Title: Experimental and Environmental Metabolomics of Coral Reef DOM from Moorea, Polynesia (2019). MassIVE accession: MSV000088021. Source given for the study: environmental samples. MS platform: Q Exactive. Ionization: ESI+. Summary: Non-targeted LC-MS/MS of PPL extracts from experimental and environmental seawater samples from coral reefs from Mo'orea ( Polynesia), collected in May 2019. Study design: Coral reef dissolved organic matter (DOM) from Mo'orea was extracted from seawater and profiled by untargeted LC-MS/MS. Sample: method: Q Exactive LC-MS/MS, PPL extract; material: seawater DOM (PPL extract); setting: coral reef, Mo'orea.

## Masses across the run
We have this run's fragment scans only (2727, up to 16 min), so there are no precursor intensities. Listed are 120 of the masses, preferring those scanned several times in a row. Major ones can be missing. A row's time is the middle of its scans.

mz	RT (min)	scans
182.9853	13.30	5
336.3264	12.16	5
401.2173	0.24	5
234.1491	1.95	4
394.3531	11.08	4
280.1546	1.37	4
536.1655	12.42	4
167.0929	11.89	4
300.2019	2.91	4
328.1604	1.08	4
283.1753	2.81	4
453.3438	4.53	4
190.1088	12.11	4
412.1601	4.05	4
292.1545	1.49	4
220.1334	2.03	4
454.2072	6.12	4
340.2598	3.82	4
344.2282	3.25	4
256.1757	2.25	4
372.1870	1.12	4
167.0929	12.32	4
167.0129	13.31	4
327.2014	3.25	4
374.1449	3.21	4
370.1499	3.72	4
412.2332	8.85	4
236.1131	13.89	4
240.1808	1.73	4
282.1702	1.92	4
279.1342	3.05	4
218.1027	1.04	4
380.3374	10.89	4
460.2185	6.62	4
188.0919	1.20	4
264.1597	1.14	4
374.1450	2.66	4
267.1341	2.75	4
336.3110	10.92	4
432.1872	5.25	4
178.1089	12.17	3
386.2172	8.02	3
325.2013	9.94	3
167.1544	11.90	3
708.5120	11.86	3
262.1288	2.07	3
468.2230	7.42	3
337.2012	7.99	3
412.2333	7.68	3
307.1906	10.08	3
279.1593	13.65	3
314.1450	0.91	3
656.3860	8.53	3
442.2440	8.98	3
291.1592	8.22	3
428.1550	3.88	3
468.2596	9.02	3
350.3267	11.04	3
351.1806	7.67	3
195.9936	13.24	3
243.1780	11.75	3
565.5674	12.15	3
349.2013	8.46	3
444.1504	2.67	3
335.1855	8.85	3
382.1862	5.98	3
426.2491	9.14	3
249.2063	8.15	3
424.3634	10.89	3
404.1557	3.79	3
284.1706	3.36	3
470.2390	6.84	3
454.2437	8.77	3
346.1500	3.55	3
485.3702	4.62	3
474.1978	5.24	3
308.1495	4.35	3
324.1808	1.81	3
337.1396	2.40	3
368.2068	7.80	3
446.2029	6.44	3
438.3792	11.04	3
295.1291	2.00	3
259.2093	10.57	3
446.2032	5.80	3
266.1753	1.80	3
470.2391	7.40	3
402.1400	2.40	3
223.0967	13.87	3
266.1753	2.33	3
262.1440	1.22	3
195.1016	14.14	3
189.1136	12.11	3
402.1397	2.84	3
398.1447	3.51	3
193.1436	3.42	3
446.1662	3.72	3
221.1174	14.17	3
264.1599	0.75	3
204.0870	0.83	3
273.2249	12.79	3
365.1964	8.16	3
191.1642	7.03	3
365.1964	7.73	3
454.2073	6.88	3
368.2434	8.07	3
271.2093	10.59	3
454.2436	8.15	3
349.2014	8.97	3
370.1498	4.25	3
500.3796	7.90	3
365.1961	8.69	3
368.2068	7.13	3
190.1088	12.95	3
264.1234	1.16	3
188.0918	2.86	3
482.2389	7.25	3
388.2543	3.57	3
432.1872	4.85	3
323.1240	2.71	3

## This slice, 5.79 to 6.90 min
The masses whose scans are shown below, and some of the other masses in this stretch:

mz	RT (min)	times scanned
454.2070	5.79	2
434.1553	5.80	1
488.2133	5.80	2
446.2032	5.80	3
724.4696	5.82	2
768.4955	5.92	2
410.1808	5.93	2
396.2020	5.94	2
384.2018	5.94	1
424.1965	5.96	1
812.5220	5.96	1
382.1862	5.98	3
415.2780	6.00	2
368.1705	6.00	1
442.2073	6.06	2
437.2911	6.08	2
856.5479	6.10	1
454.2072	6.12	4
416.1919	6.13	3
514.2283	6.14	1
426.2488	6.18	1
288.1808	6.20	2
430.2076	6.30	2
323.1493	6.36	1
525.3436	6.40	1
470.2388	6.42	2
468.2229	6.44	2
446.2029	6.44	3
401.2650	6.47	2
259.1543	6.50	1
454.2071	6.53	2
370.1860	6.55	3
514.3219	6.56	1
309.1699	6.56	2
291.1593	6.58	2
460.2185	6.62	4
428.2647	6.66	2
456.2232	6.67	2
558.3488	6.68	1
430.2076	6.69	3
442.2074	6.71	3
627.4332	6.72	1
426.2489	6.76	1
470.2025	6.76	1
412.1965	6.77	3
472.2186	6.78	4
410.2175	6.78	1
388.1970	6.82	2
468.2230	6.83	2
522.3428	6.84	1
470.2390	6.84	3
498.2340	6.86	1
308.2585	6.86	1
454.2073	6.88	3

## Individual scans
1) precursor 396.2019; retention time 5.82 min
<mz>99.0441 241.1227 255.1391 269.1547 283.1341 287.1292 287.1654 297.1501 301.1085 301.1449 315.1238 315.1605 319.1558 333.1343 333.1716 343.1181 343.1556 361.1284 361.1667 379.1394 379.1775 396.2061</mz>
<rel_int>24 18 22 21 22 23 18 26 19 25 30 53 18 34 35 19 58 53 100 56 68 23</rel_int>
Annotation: Likely formula C20H26O7 ([M+NH4]+, ion C20H30NO7+).

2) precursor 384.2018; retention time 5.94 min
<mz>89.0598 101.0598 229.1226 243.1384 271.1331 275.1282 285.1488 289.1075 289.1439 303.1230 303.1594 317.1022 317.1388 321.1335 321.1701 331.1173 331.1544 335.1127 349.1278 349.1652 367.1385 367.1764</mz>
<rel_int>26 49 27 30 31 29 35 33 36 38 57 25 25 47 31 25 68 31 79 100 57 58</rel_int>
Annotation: Likely formula C19H26O7 ([M+NH4]+, ion C19H30NO7+).
Assigned peaks: 89.0598 = C4H9O2+ | 101.0598 = C5H9O2+ | 243.1384 = C16H19O2+ | 271.1331 = C17H19O3+ | 275.1282 = C16H19O4+ | 285.1488 = C18H21O3+ | 289.1075 = C16H17O5+ | 289.1439 = C17H21O4+ | 303.1230 = C17H19O5+ | 303.1594 = C18H23O4+ | 317.1388 = C18H21O5+ | 321.1335 = C17H21O6+ | 321.1701 = C18H25O5+ | 331.1544 = C19H23O5+ | 349.1652 = C19H25O6+ | 367.1764 = C19H27O7+

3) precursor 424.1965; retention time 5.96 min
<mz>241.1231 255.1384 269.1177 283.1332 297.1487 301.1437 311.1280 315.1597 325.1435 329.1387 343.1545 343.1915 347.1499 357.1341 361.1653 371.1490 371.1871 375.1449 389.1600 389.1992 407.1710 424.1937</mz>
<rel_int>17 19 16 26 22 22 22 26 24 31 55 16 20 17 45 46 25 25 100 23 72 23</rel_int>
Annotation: The ion is C21H30NO8+.
Assigned peaks: 241.1231 = C16H17O2+ | 255.1384 = C17H19O2+ | 283.1332 = C18H19O3+ | 297.1487 = C19H21O3+ | 301.1437 = C18H21O4+ | 311.1280 = C19H19O4+ | 315.1597 = C19H23O4+ | 325.1435 = C20H21O4+ | 329.1387 = C19H21O5+ | 343.1545 = C20H23O5+ | 347.1499 = C19H23O6+ | 357.1341 = C20H21O6+ | 361.1653 = C20H25O6+ | 371.1490 = C21H23O6+ | 375.1449 = C20H23O7+ | 389.1600 = C21H25O7+ | 407.1710 = C21H27O8+ | 424.1937 = C21H30NO8+ (precursor)

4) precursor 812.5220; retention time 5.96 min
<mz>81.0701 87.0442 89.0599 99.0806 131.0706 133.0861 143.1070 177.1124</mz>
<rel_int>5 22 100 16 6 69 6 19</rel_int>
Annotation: Likely formula C36H74O18 ([M+NH4]+, ion C36H78NO18+). Class: Organooxygen compounds.
Assigned peaks: 81.0701 = C6H9+ | 87.0442 = C4H7O2+ | 89.0599 = C4H9O2+ | 99.0806 = C6H11O+ | 131.0706 = C6H11O3+ | 133.0861 = C6H13O3+ | 143.1070 = C8H15O2+ | 177.1124 = C8H17O4+

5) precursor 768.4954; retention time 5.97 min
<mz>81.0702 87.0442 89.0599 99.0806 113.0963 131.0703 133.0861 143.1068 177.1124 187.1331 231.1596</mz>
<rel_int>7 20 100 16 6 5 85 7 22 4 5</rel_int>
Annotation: Likely formula C34H70O17 ([M+NH4]+, ion C34H74NO17+). Class: Organooxygen compounds.
Candidates for C34H70O17 [M+NH4]+, with the chance of each: CCC(CO)(COCCOCCOCCOCCOCCOCCOCCO)COCCOCCOCCOCCOCCOCCOCCO (in silico) 0.07 | CCC(COCCOCCOCCOCCO)(COCCOCCOCCOCCOCCO)COCCOCCOCCOCCOCCO (in silico) 0.04 | other 0.89
Assigned peaks: 81.0702 = C6H9+ | 87.0442 = C4H7O2+ | 89.0599 = C4H9O2+ | 99.0806 = C6H11O+ | 113.0963 = C7H13O+ | 131.0703 = C6H11O3+ | 133.0861 = C6H13O3+ | 143.1068 = C8H15O2+ | 177.1124 = C8H17O4+ | 187.1331 = C10H19O3+ | 231.1596 = C12H23O4+

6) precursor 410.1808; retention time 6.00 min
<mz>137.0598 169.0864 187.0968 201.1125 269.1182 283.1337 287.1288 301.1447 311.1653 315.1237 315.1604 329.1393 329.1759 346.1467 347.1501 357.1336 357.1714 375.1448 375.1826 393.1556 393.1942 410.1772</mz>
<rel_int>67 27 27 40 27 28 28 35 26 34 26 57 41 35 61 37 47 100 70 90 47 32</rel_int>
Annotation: Likely formula C20H24O8 ([M+NH4]+, ion C20H28NO8+).
Assigned peaks: 137.0598 = C8H9O2+ | 169.0864 = C9H13O3+ | 187.0968 = C9H15O4+ | 201.1125 = C10H17O4+ | 269.1182 = C17H17O3+ | 283.1337 = C18H19O3+ | 287.1288 = C17H19O4+ | 301.1447 = C18H21O4+ | 315.1237 = C18H19O5+ | 315.1604 = C19H23O4+ | 329.1393 = C19H21O5+ | 347.1501 = C19H23O6+ | 357.1336 = C20H21O6+ | 375.1448 = C20H23O7+ | 393.1556 = C20H25O8+ | 410.1772 = C20H28NO8+ (precursor)

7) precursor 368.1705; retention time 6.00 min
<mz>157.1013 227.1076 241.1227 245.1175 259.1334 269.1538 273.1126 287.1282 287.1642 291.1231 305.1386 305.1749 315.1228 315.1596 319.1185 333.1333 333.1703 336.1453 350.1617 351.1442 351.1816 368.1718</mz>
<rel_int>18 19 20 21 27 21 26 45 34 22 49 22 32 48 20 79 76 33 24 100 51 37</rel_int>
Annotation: The ion is C18H26NO7+.
Assigned peaks: 157.1013 = C12H13+ | 227.1076 = C15H15O2+ | 241.1227 = C16H17O2+ | 245.1175 = C15H17O3+ | 259.1334 = C16H19O3+ | 273.1126 = C16H17O4+ | 287.1282 = C17H19O4+ | 291.1231 = C16H19O5+ | 305.1386 = C17H21O5+ | 315.1228 = C18H19O5+ | 319.1185 = C17H19O6+ | 333.1333 = C18H21O6+ | 336.1453 = C17H22NO6+ | 351.1442 = C18H23O7+ | 368.1718 = C18H26NO7+ (precursor)

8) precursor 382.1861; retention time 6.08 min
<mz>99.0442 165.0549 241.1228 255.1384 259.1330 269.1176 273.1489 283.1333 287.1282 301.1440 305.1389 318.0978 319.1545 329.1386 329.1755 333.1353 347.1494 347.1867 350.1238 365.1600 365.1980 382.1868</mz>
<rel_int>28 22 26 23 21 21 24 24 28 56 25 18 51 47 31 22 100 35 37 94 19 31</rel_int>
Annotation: The ion is C19H28NO7+.
Assigned peaks: 99.0442 = C5H7O2+ | 165.0549 = C9H9O3+ | 241.1228 = C16H17O2+ | 255.1384 = C17H19O2+ | 259.1330 = C16H19O3+ | 269.1176 = C17H17O3+ | 273.1489 = C17H21O3+ | 283.1333 = C18H19O3+ | 287.1282 = C17H19O4+ | 301.1440 = C18H21O4+ | 305.1389 = C17H21O5+ | 319.1545 = C18H23O5+ | 329.1386 = C19H21O5+ | 347.1494 = C19H23O6+ | 365.1600 = C19H25O7+ | 382.1868 = C19H28NO7+ (precursor)

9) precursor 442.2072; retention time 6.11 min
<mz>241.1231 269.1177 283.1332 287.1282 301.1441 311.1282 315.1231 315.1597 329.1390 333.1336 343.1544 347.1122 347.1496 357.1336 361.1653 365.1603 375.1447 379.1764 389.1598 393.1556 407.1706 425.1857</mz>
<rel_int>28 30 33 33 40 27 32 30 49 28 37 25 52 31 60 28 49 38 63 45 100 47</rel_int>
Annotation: Likely formula C21H28O9 ([M+NH4]+, ion C21H32NO9+).
Assigned peaks: 241.1231 = C16H17O2+ | 283.1332 = C18H19O3+ | 301.1441 = C18H21O4+ | 311.1282 = C19H19O4+ | 315.1231 = C18H19O5+ | 315.1597 = C19H23O4+ | 329.1390 = C19H21O5+ | 333.1336 = C18H21O6+ | 343.1544 = C20H23O5+ | 347.1122 = C18H19O7+ | 347.1496 = C19H23O6+ | 357.1336 = C20H21O6+ | 361.1653 = C20H25O6+ | 365.1603 = C19H25O7+ | 375.1447 = C20H23O7+ | 379.1764 = C20H27O7+ | 389.1598 = C21H25O7+ | 393.1556 = C20H25O8+ | 407.1706 = C21H27O8+

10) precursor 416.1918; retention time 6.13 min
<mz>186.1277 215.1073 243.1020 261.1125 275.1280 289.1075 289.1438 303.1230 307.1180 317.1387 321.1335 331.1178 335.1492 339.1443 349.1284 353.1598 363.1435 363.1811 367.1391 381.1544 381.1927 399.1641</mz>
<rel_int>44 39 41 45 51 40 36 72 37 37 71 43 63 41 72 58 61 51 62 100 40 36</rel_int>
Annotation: The ion is C19H30NO9+.
Assigned peaks: 186.1277 = C13H16N+ | 215.1073 = C14H15O2+ | 275.1280 = C16H19O4+ | 289.1075 = C16H17O5+ | 289.1438 = C17H21O4+ | 303.1230 = C17H19O5+ | 307.1180 = C16H19O6+ | 317.1387 = C18H21O5+ | 321.1335 = C17H21O6+ | 331.1178 = C18H19O6+ | 335.1492 = C18H23O6+ | 339.1443 = C17H23O7+ | 349.1284 = C18H21O7+ | 353.1598 = C18H25O7+ | 363.1435 = C19H23O7+ | 367.1391 = C18H23O8+ | 381.1544 = C19H25O8+ | 399.1641 = C19H27O9+

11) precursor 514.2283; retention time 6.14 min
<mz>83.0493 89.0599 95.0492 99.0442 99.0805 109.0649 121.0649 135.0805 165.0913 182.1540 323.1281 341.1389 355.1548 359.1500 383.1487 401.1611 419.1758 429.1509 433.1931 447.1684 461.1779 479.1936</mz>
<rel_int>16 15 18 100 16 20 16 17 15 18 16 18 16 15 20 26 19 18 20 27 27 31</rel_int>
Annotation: Likely formula C24H32O11 ([M+NH4]+, ion C24H36NO11+).
Assigned peaks: 83.0493 = C5H7O+ | 89.0599 = C4H9O2+ | 95.0492 = C6H7O+ | 99.0442 = C5H7O2+ | 99.0805 = C6H11O+ | 109.0649 = C7H9O+ | 121.0649 = C8H9O+ | 135.0805 = C9H11O+ | 165.0913 = C10H13O2+ | 182.1540 = C11H20NO+ | 355.1548 = C21H23O5+ | 383.1487 = C22H23O6+ | 401.1611 = C22H25O7+

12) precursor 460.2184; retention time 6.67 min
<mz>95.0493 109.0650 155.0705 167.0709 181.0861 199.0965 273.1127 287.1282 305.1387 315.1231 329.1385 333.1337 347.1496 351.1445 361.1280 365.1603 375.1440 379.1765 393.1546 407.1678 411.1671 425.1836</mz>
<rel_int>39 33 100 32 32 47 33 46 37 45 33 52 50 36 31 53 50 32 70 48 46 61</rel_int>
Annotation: The ion is C21H34NO10+.
Assigned peaks: 95.0493 = C6H7O+ | 109.0650 = C7H9O+ | 155.0705 = C8H11O3+ | 167.0709 = C9H11O3+ | 181.0861 = C10H13O3+ | 199.0965 = C10H15O4+ | 315.1231 = C18H19O5+ | 329.1385 = C19H21O5+ | 333.1337 = C18H21O6+ | 347.1496 = C19H23O6+ | 351.1445 = C18H23O7+ | 361.1280 = C19H21O7+ | 365.1603 = C19H25O7+ | 375.1440 = C20H23O7+ | 379.1765 = C20H27O7+ | 393.1546 = C20H25O8+

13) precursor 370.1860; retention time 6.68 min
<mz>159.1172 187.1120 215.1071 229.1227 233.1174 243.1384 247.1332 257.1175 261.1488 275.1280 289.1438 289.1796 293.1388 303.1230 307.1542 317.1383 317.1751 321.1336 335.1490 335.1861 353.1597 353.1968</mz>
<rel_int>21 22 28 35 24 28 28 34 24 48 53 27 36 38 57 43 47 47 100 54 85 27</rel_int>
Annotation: Likely formula C18H24O7 ([M+NH4]+, ion C18H28NO7+).
Assigned peaks: 159.1172 = C12H15+ | 187.1120 = C13H15O+ | 229.1227 = C15H17O2+ | 233.1174 = C14H17O3+ | 243.1384 = C16H19O2+ | 247.1332 = C15H19O3+ | 257.1175 = C16H17O3+ | 261.1488 = C16H21O3+ | 275.1280 = C16H19O4+ | 289.1438 = C17H21O4+ | 293.1388 = C16H21O5+ | 303.1230 = C17H19O5+ | 307.1542 = C17H23O5+ | 317.1383 = C18H21O5+ | 321.1336 = C17H21O6+ | 335.1490 = C18H23O6+ | 353.1597 = C18H25O7+

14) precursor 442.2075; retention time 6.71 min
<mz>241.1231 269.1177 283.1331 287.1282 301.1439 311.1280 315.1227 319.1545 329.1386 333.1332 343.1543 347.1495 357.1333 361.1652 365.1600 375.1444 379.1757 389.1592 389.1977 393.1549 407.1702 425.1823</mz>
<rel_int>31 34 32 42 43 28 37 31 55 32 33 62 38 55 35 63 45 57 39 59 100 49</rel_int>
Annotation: Likely formula C21H28O9 ([M+NH4]+, ion C21H32NO9+).
Assigned peaks: 241.1231 = C16H17O2+ | 283.1331 = C18H19O3+ | 301.1439 = C18H21O4+ | 311.1280 = C19H19O4+ | 315.1227 = C18H19O5+ | 319.1545 = C18H23O5+ | 329.1386 = C19H21O5+ | 333.1332 = C18H21O6+ | 343.1543 = C20H23O5+ | 347.1495 = C19H23O6+ | 357.1333 = C20H21O6+ | 361.1652 = C20H25O6+ | 365.1600 = C19H25O7+ | 375.1444 = C20H23O7+ | 379.1757 = C20H27O7+ | 389.1592 = C21H25O7+ | 393.1549 = C20H25O8+ | 407.1702 = C21H27O8+ | 425.1823 = C21H29O9+

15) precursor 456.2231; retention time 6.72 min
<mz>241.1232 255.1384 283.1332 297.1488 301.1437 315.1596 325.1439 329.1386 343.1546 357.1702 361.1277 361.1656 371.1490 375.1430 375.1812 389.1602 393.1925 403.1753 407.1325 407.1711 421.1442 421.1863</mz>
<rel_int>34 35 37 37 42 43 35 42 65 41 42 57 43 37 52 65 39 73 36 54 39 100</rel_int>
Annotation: Likely formula C22H30O9 ([M+NH4]+, ion C22H34NO9+).
Assigned peaks: 241.1232 = C16H17O2+ | 297.1488 = C19H21O3+ | 315.1596 = C19H23O4+ | 325.1439 = C20H21O4+ | 329.1386 = C19H21O5+ | 343.1546 = C20H23O5+ | 357.1702 = C21H25O5+ | 361.1277 = C19H21O7+ | 361.1656 = C20H25O6+ | 371.1490 = C21H23O6+ | 375.1430 = C20H23O7+ | 375.1812 = C21H27O6+ | 389.1602 = C21H25O7+ | 393.1925 = C21H29O7+ | 403.1753 = C22H27O7+ | 407.1711 = C21H27O8+ | 421.1863 = C22H29O8+

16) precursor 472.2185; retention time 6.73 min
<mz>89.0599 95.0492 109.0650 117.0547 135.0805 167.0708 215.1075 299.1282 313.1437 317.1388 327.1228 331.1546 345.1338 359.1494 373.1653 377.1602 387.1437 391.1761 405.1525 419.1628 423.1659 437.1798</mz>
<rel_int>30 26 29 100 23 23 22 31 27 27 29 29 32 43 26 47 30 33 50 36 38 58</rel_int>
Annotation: Likely formula C22H30O10 ([M+NH4]+, ion C22H34NO10+).
Assigned peaks: 89.0599 = C4H9O2+ | 95.0492 = C6H7O+ | 109.0650 = C7H9O+ | 117.0547 = C5H9O3+ | 135.0805 = C9H11O+ | 167.0708 = C9H11O3+ | 215.1075 = C14H15O2+ | 313.1437 = C19H21O4+ | 327.1228 = C19H19O5+ | 331.1546 = C19H23O5+ | 345.1338 = C19H21O6+ | 359.1494 = C20H23O6+ | 373.1653 = C21H25O6+ | 377.1602 = C20H25O7+ | 387.1437 = C21H23O7+ | 391.1761 = C21H27O7+ | 423.1659 = C21H27O9+ | 437.1798 = C22H29O9+

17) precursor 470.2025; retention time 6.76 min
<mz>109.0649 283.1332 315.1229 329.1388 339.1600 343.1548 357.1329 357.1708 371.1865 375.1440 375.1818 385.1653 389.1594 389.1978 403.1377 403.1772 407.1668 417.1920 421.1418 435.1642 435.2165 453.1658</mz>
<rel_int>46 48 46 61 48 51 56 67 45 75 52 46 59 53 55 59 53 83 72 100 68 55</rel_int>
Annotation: Likely formula C22H28O10 ([M+NH4]+, ion C22H32NO10+).
Assigned peaks: 109.0649 = C7H9O+ | 329.1388 = C19H21O5+ | 339.1600 = C21H23O4+ | 343.1548 = C20H23O5+ | 357.1329 = C20H21O6+ | 357.1708 = C21H25O5+ | 375.1440 = C20H23O7+ | 375.1818 = C21H27O6+ | 389.1594 = C21H25O7+ | 435.1642 = C22H27O9+

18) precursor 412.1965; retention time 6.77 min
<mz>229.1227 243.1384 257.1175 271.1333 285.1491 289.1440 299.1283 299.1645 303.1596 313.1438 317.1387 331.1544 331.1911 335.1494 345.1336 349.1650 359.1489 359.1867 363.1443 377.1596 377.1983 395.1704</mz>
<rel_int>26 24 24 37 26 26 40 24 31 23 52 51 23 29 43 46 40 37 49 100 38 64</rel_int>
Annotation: Likely formula C20H26O8 ([M+NH4]+, ion C20H30NO8+).
Assigned peaks: 229.1227 = C15H17O2+ | 243.1384 = C16H19O2+ | 271.1333 = C17H19O3+ | 285.1491 = C18H21O3+ | 289.1440 = C17H21O4+ | 299.1283 = C18H19O4+ | 299.1645 = C19H23O3+ | 303.1596 = C18H23O4+ | 313.1438 = C19H21O4+ | 317.1387 = C18H21O5+ | 331.1544 = C19H23O5+ | 335.1494 = C18H23O6+ | 345.1336 = C19H21O6+ | 349.1650 = C19H25O6+ | 359.1489 = C20H23O6+ | 363.1443 = C19H23O7+ | 377.1596 = C20H25O7+ | 395.1704 = C20H27O8+

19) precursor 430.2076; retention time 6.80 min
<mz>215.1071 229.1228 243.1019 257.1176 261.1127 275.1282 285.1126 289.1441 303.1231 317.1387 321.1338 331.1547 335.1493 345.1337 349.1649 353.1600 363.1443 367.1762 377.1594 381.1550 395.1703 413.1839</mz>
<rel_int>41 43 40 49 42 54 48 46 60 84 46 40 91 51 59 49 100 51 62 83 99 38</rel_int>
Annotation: Likely formula C20H28O9 ([M+NH4]+, ion C20H32NO9+).
Assigned peaks: 215.1071 = C14H15O2+ | 229.1228 = C15H17O2+ | 285.1126 = C17H17O4+ | 289.1441 = C17H21O4+ | 303.1231 = C17H19O5+ | 317.1387 = C18H21O5+ | 321.1338 = C17H21O6+ | 331.1547 = C19H23O5+ | 335.1493 = C18H23O6+ | 345.1337 = C19H21O6+ | 349.1649 = C19H25O6+ | 353.1600 = C18H25O7+ | 363.1443 = C19H23O7+ | 367.1762 = C19H27O7+ | 377.1594 = C20H25O7+ | 381.1550 = C19H25O8+ | 395.1703 = C20H27O8+

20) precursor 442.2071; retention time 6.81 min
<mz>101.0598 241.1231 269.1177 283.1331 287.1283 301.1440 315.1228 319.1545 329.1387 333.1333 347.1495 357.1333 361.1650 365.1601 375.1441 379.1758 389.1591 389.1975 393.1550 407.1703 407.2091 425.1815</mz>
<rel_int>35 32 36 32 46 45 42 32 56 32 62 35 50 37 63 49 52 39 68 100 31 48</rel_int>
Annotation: Likely formula C21H28O9 ([M+NH4]+, ion C21H32NO9+).
Assigned peaks: 101.0598 = C5H9O2+ | 241.1231 = C16H17O2+ | 283.1331 = C18H19O3+ | 301.1440 = C18H21O4+ | 315.1228 = C18H19O5+ | 319.1545 = C18H23O5+ | 329.1387 = C19H21O5+ | 333.1333 = C18H21O6+ | 347.1495 = C19H23O6+ | 357.1333 = C20H21O6+ | 361.1650 = C20H25O6+ | 365.1601 = C19H25O7+ | 375.1441 = C20H23O7+ | 379.1758 = C20H27O7+ | 389.1591 = C21H25O7+ | 393.1550 = C20H25O8+ | 407.1703 = C21H27O8+ | 425.1815 = C21H29O9+

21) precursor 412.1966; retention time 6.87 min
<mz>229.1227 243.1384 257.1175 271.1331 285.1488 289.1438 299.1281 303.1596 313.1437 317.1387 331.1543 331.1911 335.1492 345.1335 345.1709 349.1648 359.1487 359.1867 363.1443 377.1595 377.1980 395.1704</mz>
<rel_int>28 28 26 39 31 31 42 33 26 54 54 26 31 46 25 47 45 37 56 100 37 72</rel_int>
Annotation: Likely formula C20H26O8 ([M+NH4]+, ion C20H30NO8+).
Assigned peaks: 229.1227 = C15H17O2+ | 243.1384 = C16H19O2+ | 271.1331 = C17H19O3+ | 285.1488 = C18H21O3+ | 289.1438 = C17H21O4+ | 299.1281 = C18H19O4+ | 303.1596 = C18H23O4+ | 313.1437 = C19H21O4+ | 317.1387 = C18H21O5+ | 331.1543 = C19H23O5+ | 335.1492 = C18H23O6+ | 345.1335 = C19H21O6+ | 349.1648 = C19H25O6+ | 359.1487 = C20H23O6+ | 363.1443 = C19H23O7+ | 377.1595 = C20H25O7+ | 395.1704 = C20H27O8+

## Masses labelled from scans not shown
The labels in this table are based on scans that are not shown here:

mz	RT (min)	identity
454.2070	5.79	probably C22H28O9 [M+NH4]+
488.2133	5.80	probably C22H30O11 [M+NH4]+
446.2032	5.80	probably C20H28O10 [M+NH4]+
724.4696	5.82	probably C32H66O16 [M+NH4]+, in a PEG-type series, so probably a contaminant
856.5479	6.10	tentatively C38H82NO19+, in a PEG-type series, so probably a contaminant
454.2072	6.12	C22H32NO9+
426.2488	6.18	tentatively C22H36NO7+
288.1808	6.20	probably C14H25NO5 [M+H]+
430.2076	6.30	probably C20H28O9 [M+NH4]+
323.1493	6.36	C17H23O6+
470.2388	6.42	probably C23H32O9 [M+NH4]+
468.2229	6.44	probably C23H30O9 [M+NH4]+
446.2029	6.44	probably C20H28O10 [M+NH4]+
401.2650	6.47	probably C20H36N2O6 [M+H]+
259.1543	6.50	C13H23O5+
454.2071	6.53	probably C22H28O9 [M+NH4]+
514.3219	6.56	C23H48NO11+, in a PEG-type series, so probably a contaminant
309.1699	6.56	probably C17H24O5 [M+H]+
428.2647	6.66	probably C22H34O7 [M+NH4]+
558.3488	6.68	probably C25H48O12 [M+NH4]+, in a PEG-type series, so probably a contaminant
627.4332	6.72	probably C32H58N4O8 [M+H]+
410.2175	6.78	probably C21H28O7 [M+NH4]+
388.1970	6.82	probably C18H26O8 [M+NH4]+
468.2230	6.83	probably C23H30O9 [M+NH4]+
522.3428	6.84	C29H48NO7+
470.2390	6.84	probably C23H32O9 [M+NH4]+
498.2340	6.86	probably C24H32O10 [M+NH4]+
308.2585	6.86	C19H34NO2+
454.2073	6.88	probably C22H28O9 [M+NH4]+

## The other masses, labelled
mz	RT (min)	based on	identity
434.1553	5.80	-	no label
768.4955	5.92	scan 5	probably C34H70O17 [M+NH4]+, in a PEG-type series, so probably a contaminant
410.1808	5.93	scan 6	probably C20H24O8 [M+NH4]+
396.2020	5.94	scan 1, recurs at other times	probably C20H26O7 [M+NH4]+ (perhaps background, or a peak's tail)
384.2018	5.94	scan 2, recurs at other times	probably C19H26O7 [M+NH4]+ (perhaps background, or a peak's tail)
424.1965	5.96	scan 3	C21H30NO8+
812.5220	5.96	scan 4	probably C36H74O18 [M+NH4]+, in a PEG-type series, so probably a contaminant
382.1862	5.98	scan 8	C19H28NO7+
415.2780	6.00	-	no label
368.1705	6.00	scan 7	C18H26NO7+
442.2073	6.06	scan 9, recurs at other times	probably C21H28O9 [M+NH4]+ (perhaps background, or a peak's tail)
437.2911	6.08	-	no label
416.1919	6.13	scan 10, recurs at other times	C19H30NO9+ (perhaps background, or a peak's tail)
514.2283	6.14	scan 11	probably C24H32O11 [M+NH4]+
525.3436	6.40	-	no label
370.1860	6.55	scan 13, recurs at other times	probably C18H24O7 [M+NH4]+ (perhaps background, or a peak's tail)
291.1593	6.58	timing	probably [M+H-H2O]+ of the molecule that gives 309.1699 (C17H24O5)
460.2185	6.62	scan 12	C21H34NO10+
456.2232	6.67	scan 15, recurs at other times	probably C22H30O9 [M+NH4]+ (perhaps background, or a peak's tail)
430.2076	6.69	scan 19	probably C20H28O9 [M+NH4]+
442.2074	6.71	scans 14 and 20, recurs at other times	probably C21H28O9 [M+NH4]+ (perhaps background, or a peak's tail)
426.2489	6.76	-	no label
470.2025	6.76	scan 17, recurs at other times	probably C22H28O10 [M+NH4]+ (perhaps background, or a peak's tail)
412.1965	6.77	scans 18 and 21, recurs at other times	probably C20H26O8 [M+NH4]+ (perhaps background, or a peak's tail)
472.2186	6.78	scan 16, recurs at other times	probably C22H30O10 [M+NH4]+ (perhaps background, or a peak's tail)

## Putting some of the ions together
- At 6.56 min, 2 masses probably come from one molecule, C17H24O5: 309.1699 [M+H]+ and 291.1593 [M+H-H2O]+.